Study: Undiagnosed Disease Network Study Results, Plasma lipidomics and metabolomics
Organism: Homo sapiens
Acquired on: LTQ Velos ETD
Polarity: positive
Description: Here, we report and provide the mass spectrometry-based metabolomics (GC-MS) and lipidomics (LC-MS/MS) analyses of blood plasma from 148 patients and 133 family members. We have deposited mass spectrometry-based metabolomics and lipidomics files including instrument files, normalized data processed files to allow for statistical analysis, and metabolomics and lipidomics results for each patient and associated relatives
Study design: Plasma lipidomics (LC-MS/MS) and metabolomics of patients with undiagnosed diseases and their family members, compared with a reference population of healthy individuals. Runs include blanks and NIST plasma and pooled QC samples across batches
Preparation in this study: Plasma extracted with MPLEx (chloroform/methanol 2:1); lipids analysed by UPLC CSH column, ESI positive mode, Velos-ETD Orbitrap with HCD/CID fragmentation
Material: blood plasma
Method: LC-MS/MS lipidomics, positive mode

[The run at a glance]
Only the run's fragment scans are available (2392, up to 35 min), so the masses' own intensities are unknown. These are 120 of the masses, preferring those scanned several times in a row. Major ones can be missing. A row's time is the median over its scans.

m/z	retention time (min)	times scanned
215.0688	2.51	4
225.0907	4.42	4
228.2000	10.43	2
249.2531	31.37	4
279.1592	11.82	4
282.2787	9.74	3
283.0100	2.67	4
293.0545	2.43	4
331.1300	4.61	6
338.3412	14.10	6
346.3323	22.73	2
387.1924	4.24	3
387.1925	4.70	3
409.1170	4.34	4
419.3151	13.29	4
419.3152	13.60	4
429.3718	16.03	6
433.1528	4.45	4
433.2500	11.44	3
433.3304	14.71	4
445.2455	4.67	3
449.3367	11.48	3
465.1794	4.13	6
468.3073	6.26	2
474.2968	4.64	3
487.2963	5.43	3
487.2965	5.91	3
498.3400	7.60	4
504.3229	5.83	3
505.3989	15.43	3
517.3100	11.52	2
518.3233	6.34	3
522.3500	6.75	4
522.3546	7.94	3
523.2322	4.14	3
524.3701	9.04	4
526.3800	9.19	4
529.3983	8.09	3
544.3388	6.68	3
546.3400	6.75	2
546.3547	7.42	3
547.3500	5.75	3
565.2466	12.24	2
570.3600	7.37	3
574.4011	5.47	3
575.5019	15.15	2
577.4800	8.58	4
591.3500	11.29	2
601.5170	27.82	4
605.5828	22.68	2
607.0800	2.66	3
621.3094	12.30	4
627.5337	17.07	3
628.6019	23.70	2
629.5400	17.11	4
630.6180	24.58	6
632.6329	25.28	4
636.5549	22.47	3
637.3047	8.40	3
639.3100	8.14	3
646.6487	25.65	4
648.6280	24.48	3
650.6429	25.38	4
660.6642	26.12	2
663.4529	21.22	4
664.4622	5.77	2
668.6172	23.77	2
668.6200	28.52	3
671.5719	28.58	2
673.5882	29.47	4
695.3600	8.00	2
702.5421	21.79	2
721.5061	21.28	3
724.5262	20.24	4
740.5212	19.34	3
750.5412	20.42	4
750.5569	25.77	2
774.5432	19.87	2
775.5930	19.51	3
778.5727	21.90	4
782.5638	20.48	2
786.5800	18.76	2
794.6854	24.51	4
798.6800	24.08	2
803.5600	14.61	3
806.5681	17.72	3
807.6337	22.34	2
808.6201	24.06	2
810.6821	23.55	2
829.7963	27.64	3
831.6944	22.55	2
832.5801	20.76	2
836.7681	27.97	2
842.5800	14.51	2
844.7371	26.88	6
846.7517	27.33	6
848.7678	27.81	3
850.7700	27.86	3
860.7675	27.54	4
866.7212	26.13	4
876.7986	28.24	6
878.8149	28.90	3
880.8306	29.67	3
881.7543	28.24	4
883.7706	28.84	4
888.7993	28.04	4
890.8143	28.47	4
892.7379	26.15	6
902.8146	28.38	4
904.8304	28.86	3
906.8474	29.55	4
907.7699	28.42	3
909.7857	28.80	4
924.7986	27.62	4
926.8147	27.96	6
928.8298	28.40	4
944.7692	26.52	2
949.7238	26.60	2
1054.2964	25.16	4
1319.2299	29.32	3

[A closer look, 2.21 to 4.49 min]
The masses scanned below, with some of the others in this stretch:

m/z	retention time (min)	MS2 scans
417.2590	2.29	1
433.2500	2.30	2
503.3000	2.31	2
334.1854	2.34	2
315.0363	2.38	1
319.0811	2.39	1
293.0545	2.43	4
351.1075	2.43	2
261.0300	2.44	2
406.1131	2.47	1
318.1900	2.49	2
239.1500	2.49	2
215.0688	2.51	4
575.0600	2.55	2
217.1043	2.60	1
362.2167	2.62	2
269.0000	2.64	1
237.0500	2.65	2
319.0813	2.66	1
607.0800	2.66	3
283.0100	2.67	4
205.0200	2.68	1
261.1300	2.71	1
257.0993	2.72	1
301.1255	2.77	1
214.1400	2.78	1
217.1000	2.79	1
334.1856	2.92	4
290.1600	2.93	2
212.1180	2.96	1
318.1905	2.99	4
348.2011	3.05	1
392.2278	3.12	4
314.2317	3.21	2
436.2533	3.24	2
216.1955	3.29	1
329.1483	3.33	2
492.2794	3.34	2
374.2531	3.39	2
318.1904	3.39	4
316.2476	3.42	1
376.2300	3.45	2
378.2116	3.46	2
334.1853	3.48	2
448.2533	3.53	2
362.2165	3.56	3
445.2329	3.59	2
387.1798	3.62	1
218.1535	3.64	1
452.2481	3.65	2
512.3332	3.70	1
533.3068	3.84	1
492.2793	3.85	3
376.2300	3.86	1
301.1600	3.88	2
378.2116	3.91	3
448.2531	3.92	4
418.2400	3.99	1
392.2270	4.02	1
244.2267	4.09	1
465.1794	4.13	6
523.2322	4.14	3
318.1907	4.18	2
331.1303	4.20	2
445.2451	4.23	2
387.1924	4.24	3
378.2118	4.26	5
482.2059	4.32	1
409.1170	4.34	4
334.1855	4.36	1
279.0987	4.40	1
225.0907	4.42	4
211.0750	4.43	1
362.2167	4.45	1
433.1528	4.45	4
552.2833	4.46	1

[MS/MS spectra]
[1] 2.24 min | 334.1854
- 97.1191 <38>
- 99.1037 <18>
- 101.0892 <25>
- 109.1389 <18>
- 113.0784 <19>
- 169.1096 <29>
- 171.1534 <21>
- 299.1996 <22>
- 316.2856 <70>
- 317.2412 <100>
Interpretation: The ion is C15H28NO7+. This scan alone may not settle the call. Some main peaks are unassigned, so the spectrum may be mixed.

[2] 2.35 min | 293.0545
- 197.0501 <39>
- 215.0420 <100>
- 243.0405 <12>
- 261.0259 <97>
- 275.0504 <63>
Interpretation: Likely inorganic or metal-containing ion. This scan alone may not settle the call.

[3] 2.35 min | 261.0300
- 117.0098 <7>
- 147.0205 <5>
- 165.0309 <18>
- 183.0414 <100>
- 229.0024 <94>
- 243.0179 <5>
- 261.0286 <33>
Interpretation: Likely metal adduct ion.

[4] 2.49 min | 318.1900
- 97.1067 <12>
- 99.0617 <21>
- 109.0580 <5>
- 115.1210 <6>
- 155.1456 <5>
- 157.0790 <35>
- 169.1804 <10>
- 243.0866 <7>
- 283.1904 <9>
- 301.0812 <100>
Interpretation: The ion is C15H28NO6+. This scan alone may not settle the call. Some main peaks are unassigned, so the spectrum may be mixed.

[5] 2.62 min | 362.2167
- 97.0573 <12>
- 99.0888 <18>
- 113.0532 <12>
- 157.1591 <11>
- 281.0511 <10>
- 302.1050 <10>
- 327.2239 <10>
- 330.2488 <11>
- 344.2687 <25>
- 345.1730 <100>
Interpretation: The ion is C17H32NO7+. This scan alone may not settle the call.

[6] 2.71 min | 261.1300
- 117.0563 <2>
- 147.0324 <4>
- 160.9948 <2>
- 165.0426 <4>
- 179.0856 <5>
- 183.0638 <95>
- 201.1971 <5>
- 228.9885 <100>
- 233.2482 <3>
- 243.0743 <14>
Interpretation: The ion is C10H22NaO6+. Another ion of the same compound would help confirm this.

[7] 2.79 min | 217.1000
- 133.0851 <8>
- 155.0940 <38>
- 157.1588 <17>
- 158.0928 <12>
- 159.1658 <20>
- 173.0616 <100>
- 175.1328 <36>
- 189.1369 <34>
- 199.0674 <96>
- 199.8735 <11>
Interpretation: Tentative composition C9H17N2O2S+. Another ion of the same compound would help confirm this.

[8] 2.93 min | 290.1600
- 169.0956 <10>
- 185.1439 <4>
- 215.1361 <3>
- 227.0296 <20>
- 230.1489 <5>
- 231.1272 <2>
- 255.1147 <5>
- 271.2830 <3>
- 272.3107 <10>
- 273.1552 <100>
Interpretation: Tentative composition C13H24NO6+. This scan alone may not settle the call.

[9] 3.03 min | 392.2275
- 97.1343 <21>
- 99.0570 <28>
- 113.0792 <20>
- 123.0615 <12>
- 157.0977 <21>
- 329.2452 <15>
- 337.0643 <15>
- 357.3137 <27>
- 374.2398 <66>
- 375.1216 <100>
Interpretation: Tentative composition C19H30N5O4+. This scan alone may not settle the call. Some main peaks are unassigned, so the spectrum may be mixed.

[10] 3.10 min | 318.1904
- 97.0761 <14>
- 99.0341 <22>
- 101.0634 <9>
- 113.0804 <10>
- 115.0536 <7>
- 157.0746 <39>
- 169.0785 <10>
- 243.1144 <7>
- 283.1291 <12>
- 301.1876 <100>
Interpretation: The ion is C15H28NO6+. This scan alone may not settle the call.

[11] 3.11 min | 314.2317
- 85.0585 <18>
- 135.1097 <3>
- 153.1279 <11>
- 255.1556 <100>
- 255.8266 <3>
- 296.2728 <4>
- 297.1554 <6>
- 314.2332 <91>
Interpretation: The ion is C17H32NO4+. This scan alone may not settle the call. Some main peaks are unassigned, so the spectrum may be mixed.

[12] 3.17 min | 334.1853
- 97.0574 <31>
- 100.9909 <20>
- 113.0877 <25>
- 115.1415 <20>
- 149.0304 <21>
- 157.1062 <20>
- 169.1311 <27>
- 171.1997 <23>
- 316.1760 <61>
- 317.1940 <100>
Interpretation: The ion is C15H28NO7+. This scan alone may not settle the call. Some main peaks are unassigned, so the spectrum may be mixed.

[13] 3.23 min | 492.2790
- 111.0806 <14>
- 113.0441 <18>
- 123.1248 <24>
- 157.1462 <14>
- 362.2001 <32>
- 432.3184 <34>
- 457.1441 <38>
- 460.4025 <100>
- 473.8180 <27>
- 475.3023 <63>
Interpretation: The ion is C23H42NO10+. This scan alone may not settle the call.

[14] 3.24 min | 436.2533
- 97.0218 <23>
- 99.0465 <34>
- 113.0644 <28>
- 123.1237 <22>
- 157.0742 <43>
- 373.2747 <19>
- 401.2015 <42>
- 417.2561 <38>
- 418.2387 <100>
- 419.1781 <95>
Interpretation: Tentative composition C20H38NO9+. This scan alone may not settle the call.

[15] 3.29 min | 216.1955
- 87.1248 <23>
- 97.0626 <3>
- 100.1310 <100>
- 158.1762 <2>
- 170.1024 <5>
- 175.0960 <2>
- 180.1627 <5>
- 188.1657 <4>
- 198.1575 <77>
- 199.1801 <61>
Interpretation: Tentative composition C12H26NO2+. Some main peaks are unassigned, so the spectrum may be mixed.

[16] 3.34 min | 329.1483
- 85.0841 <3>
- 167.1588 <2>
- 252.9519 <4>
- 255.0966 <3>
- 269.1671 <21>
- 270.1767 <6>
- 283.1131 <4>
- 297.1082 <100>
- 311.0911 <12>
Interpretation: The ion is C18H21N2O4+. This scan alone may not settle the call.

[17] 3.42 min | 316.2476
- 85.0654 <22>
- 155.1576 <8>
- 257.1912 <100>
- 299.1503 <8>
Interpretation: Tentative composition C17H34NO4+.

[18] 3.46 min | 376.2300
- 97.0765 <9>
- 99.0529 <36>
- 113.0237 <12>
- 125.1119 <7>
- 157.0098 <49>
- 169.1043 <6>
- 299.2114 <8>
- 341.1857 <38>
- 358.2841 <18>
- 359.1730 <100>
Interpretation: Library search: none. Formula: undetermined. Low-mass fragments fit 113.0237 C5H5O3+, 97.0765 C5H9N2+.

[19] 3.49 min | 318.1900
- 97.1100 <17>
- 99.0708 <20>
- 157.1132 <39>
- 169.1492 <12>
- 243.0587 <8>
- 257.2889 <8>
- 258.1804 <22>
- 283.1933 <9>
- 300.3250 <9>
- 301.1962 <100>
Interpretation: The ion is C15H28NO6+. This scan alone may not settle the call. Some main peaks are unassigned, so the spectrum may be mixed.

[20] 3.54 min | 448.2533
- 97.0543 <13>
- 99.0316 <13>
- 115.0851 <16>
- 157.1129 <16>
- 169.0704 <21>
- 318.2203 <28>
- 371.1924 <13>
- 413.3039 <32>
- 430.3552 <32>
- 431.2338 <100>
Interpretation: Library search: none. Formula: undetermined.

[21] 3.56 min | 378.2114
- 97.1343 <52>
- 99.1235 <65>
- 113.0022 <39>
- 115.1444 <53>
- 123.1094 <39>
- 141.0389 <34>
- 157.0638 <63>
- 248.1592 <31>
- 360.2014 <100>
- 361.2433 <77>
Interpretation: Tentative composition C17H32NO8+. This scan alone may not settle the call. Some main peaks are unassigned, so the spectrum may be mixed.

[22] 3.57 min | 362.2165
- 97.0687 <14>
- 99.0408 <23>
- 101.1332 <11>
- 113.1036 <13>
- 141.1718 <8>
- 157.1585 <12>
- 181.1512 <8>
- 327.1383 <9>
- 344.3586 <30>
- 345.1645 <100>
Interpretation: The ion is C17H32NO7+. This scan alone may not settle the call. Some main peaks are unassigned, so the spectrum may be mixed.

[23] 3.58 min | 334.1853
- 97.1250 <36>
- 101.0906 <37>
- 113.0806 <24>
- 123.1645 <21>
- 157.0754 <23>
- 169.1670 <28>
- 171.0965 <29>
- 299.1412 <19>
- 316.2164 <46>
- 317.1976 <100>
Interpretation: The ion is C15H28NO7+. This scan alone may not settle the call. Some main peaks are unassigned, so the spectrum may be mixed.

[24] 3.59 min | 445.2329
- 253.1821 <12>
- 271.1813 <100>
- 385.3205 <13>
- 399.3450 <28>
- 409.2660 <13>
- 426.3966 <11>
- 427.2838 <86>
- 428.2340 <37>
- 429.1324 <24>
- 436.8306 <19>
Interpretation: Tentative composition C24H33N2O6+. This scan alone may not settle the call.

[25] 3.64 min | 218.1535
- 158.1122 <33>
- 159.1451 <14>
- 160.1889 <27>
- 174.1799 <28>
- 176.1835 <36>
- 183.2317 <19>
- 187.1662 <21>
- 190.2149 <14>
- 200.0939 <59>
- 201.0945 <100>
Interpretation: Tentative composition C14H20NO+.

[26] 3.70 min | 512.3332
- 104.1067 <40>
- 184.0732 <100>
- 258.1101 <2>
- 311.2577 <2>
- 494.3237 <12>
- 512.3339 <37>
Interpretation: A weak lead: LPC 16:0;O, C24H50NO8P, [M+H]+.
Peak formulas, by exact mass: 104.1067 C5H14NO+; 184.0732 C5H15NO4P+; 494.3237 C24H49NO7P+ loss of H2O; 512.3339 C24H51NO8P+ precursor

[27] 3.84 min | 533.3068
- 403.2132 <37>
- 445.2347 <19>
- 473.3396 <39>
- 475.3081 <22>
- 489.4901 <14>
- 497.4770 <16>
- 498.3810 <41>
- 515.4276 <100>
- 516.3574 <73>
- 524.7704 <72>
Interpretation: The ion is C25H45N2O10+. Another ion of the same compound would help confirm this. Some main peaks are unassigned, so the spectrum may be mixed.

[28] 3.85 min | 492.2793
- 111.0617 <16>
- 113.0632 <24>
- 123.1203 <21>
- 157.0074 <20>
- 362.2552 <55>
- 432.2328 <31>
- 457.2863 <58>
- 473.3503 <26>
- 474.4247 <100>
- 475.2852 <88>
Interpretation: The ion is C23H42NO10+. This scan alone may not settle the call.

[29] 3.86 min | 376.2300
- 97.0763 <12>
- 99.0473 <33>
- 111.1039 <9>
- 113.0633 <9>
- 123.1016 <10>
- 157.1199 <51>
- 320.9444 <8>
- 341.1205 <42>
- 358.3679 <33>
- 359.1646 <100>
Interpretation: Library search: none. Formula: undetermined. Low-mass fragments fit 97.0763 C5H9N2+.

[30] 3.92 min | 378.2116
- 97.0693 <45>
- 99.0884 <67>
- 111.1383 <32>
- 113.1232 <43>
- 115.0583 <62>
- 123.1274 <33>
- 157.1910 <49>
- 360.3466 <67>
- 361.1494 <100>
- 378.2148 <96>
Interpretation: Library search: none. Formula: undetermined.

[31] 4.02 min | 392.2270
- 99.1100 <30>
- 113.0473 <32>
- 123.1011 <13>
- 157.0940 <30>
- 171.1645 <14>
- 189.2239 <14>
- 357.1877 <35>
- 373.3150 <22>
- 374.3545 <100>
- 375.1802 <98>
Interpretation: Tentative composition C18H34NO8+. This scan alone may not settle the call.

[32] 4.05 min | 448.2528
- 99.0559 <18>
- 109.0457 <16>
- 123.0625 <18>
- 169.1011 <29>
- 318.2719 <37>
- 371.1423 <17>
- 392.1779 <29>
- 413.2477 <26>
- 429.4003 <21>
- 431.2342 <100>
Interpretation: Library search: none. Formula: undetermined. Low-mass fragments fit 169.1011 C13H13+, 99.0559 C4H7N2O+.

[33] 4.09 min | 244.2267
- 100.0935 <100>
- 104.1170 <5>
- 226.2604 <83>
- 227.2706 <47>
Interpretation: Tentative composition C14H30NO2+. This scan alone may not settle the call.

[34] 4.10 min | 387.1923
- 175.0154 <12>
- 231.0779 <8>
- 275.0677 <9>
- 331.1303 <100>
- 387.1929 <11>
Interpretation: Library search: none. Ranked ion formulas (unconfirmed): C19H32O6P+, score 0.56; C24H28NaO3+, score 0.09. The first would be C19H31O6P as [M+H]+. Assuming C19H32O6P+: peaks explained: 331.1303 C15H24O6P+, 275.0677 C11H16O6P+, 231.0779 C10H16O4P+, 175.0154 C6H8O4P+. Neutral losses: C4H8 to 331.1303.

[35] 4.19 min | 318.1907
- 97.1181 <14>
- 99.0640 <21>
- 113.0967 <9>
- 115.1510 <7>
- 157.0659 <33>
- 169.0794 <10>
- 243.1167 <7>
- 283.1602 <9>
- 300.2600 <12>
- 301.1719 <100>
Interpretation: The ion is C15H28NO6+. This scan alone may not settle the call. Some main peaks are unassigned, so the spectrum may be mixed.

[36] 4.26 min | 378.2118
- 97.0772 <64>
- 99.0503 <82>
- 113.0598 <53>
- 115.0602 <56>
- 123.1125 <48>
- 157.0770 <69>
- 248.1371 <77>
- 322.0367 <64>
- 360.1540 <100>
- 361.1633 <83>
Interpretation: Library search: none. Formula: undetermined. Low-mass fragments fit 113.0598 C6H9O2+.

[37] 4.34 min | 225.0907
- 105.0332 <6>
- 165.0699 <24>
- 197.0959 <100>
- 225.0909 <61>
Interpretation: Tentatively methyl 2-hydroxy-2,2-diphenylacetate, COC(=O)C(O)(c1ccccc1)c1ccccc1 (C15H14O3, [M+H-H2O]+).
Peak formulas, by exact mass: 105.0332 C7H5O+; 165.0699 C13H9+ loss of C2H4O2; 197.0959 C14H13O+ loss of CO; 225.0909 C15H13O2+ precursor
Ranked candidates for C15H14O3 [M+H-H2O]+: 69% methyl 2-hydroxy-2,2-diphenylacetate, COC(=O)C(O)(c1ccccc1)c1ccccc1; 31% other

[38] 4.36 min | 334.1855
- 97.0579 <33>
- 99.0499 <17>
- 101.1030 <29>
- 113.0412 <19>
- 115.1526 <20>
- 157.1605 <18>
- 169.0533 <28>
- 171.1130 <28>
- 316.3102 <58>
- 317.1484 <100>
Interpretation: The ion is C15H28NO7+. This scan alone may not settle the call.

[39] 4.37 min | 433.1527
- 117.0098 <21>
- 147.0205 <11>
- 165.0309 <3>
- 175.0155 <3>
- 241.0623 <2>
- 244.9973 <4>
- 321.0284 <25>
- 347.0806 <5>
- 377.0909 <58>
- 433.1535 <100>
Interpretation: Tentative composition C19H31O7P2+.
Peak formulas, by exact mass: 147.0205 C5H8O3P+; 165.0309 C5H10O4P+; 175.0155 C6H8O4P+; 244.9973 C5H11O7P2+; 321.0284 C11H15O7P2+; 347.0806 C14H21O6P2+ loss of C5H10O; 377.0909 C15H23O7P2+ loss of C4H8; 433.1535 C19H31O7P2+ precursor
Ranked candidates for C19H30O7P2 [M+H]+: 16% CC(C)(C)c1ccc(OP2(=O)OCC3(COP(=O)(O)C3)CO2)c(C(C)(C)C)c1 (in silico); 84% other

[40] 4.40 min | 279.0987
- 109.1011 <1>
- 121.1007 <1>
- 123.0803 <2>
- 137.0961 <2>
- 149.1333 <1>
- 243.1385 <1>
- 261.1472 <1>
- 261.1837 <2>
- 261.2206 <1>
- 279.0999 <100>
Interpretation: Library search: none. Formula: undetermined. Low-mass fragments fit 137.0961 C9H13O+, 123.0803 C8H11O+, 121.1007 C9H13+, 109.1011 C8H13+.

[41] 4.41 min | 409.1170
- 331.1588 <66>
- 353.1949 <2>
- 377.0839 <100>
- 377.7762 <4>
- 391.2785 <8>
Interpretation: Likely metal adduct ion. This scan alone may not settle the call.

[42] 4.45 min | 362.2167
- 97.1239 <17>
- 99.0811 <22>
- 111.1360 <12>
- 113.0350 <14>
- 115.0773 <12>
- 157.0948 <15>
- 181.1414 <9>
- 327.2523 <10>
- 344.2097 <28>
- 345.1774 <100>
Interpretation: The ion is C17H32NO7+. This scan alone may not settle the call.

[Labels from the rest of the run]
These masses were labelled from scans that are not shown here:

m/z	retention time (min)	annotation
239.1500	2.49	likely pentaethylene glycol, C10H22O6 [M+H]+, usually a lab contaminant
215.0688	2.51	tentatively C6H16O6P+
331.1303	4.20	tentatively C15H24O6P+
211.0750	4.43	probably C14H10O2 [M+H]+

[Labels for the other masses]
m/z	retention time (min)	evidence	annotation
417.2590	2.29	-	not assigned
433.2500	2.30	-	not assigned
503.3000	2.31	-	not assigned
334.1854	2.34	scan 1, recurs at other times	probably C15H28NO7+ (the spectrum may be mixed) (perhaps background, or a peak's tail)
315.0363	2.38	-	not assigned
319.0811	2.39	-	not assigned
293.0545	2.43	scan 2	probably an inorganic or metal-containing ion
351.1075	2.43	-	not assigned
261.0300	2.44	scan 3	probably a metal adduct ion
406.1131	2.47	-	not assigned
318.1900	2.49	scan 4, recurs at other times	probably C15H28NO6+ (the spectrum may be mixed) (perhaps background, or a peak's tail)
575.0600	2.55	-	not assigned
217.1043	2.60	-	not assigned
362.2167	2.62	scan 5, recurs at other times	probably C17H32NO7+ (perhaps background, or a peak's tail)
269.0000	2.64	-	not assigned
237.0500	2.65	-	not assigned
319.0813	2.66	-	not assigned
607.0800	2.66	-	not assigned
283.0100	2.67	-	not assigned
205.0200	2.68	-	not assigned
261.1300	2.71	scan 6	probably C10H22NaO6+
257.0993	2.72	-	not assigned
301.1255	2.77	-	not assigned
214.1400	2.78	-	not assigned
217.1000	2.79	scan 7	tentatively C9H17N2O2S+
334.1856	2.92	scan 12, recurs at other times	probably C15H28NO7+ (the spectrum may be mixed) (perhaps background, or a peak's tail)
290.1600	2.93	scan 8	tentatively C13H24NO6+
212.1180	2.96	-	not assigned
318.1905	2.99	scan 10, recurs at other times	probably C15H28NO6+ (perhaps background, or a peak's tail)
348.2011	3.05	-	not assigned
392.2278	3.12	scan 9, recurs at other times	tentatively C19H30N5O4+ (the spectrum may be mixed) (perhaps background, or a peak's tail)
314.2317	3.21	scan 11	probably C17H32NO4+ (the spectrum may be mixed)
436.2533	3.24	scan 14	tentatively C20H38NO9+
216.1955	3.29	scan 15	tentatively C12H26NO2+ (the spectrum may be mixed)
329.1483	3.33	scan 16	probably C18H21N2O4+
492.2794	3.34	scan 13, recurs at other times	probably C23H42NO10+ (perhaps background, or a peak's tail)
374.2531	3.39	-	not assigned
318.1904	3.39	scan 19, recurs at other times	probably C15H28NO6+ (the spectrum may be mixed) (perhaps background, or a peak's tail)
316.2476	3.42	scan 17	tentatively C17H34NO4+
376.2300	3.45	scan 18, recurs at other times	not assigned (perhaps background, or a peak's tail)
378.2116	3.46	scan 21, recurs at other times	tentatively C17H32NO8+ (the spectrum may be mixed) (perhaps background, or a peak's tail)
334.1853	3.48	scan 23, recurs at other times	probably C15H28NO7+ (the spectrum may be mixed) (perhaps background, or a peak's tail)
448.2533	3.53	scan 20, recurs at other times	not assigned (perhaps background, or a peak's tail)
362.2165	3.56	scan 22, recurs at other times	probably C17H32NO7+ (the spectrum may be mixed) (perhaps background, or a peak's tail)
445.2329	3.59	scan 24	tentatively C24H33N2O6+
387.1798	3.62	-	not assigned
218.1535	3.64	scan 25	tentatively C14H20NO+
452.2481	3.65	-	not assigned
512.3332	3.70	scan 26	tentatively LPC 16:0;O, C24H50NO8P [M+H]+
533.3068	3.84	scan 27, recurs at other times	probably C25H45N2O10+ (the spectrum may be mixed) (perhaps background, or a peak's tail)
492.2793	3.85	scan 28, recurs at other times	probably C23H42NO10+ (perhaps background, or a peak's tail)
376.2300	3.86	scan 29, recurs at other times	not assigned (perhaps background, or a peak's tail)
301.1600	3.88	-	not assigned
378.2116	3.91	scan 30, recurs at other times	not assigned (perhaps background, or a peak's tail)
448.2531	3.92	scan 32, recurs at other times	not assigned (perhaps background, or a peak's tail)
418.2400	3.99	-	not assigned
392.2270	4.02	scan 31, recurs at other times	tentatively C18H34NO8+ (perhaps background, or a peak's tail)
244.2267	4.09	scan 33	tentatively C14H30NO2+
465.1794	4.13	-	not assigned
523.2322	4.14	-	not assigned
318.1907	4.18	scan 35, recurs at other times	probably C15H28NO6+ (the spectrum may be mixed) (perhaps background, or a peak's tail)
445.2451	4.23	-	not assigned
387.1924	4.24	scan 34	not assigned
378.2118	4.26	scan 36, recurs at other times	not assigned (perhaps background, or a peak's tail)
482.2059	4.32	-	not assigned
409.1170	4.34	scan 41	probably a metal adduct ion
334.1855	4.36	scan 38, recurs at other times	probably C15H28NO7+ (perhaps background, or a peak's tail)
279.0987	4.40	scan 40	not assigned
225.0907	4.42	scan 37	tentatively methyl 2-hydroxy-2,2-diphenylacetate, C15H14O3 [M+H-H2O]+
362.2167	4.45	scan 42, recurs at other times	probably C17H32NO7+ (perhaps background, or a peak's tail)
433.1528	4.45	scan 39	tentatively C19H31O7P2+
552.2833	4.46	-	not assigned